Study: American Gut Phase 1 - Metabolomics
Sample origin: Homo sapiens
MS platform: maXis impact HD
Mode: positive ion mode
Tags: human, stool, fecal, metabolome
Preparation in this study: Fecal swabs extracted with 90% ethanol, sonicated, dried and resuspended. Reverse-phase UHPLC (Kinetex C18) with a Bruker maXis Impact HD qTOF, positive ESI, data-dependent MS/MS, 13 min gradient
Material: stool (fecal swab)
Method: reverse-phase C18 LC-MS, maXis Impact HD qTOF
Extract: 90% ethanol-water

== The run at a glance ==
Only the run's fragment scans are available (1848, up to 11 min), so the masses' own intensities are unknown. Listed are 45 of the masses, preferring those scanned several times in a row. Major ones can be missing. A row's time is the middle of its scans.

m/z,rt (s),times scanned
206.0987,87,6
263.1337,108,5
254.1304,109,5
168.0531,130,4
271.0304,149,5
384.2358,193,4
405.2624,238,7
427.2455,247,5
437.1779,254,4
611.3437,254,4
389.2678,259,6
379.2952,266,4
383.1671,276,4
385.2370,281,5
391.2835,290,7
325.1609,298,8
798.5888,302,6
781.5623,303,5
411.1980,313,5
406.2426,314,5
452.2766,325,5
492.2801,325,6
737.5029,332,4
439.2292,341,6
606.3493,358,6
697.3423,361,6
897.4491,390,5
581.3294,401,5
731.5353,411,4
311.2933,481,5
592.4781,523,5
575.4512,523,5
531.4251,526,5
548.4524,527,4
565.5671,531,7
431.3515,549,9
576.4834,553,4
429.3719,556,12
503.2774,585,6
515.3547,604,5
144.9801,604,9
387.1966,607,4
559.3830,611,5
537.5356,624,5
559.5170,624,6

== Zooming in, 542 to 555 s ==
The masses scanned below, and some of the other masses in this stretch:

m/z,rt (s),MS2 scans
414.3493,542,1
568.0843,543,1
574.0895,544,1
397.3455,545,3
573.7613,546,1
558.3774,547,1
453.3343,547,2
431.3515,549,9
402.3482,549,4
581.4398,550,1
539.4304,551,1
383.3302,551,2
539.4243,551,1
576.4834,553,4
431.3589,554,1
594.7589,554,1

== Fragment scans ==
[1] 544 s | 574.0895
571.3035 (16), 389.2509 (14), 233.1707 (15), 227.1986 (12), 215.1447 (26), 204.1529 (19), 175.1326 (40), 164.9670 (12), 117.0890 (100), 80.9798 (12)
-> Unassigned.

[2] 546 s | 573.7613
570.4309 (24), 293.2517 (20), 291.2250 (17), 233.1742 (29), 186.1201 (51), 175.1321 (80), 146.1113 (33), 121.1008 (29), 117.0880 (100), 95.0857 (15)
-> Small ions: 121.1008 C9H13+.

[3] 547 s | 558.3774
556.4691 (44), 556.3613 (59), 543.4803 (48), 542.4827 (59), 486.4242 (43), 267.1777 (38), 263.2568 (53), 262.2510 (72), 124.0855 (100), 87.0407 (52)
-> Small ions: 124.0855 C6H10N3+.

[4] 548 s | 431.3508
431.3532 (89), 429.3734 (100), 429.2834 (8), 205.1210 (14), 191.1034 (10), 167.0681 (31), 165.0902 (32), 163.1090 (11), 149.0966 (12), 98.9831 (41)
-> Small ions: 165.0902 C10H13O2+.

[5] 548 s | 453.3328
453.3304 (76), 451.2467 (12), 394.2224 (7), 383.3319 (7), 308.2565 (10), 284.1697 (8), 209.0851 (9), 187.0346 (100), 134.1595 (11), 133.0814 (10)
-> Best ion formula, uncertain: C30H45O3+. This scan alone may not settle the call. Much of the strong signal is not assigned to this ion.

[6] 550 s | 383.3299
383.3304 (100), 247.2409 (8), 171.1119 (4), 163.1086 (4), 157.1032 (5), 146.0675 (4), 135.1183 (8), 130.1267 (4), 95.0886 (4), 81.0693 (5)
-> Small ions: 81.0693 C6H9+.

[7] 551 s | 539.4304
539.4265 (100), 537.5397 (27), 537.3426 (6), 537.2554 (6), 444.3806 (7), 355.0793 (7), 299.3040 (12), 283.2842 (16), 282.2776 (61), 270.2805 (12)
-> Best ion formula, uncertain: C32H59O6+. This spectrum alone may not be enough to confirm it. Much of the strong signal is not assigned to this ion.

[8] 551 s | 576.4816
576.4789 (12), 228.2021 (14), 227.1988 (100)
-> Best ion formula, uncertain: C32H66NO7+. Another ion of the same compound would help confirm this.
Peak assignments:
  227.1988 = C14H27O2+
  576.4789 = precursor

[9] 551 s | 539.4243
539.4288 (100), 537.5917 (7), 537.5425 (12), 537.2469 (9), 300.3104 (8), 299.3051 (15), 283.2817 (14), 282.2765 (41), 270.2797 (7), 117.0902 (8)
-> Small ions: 117.0902 C6H13O2+.

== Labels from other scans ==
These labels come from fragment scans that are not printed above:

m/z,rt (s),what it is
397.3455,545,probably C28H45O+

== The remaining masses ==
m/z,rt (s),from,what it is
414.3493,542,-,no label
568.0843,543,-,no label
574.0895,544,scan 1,no label
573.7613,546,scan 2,no label
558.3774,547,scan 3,no label
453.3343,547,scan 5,tentatively C30H45O3+ (the spectrum may be mixed)
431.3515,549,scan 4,no label
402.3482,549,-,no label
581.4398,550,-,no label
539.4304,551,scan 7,tentatively C32H59O6+ (the spectrum may be mixed)
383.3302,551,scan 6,no label
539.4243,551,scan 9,no label
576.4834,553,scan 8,tentatively C32H66NO7+
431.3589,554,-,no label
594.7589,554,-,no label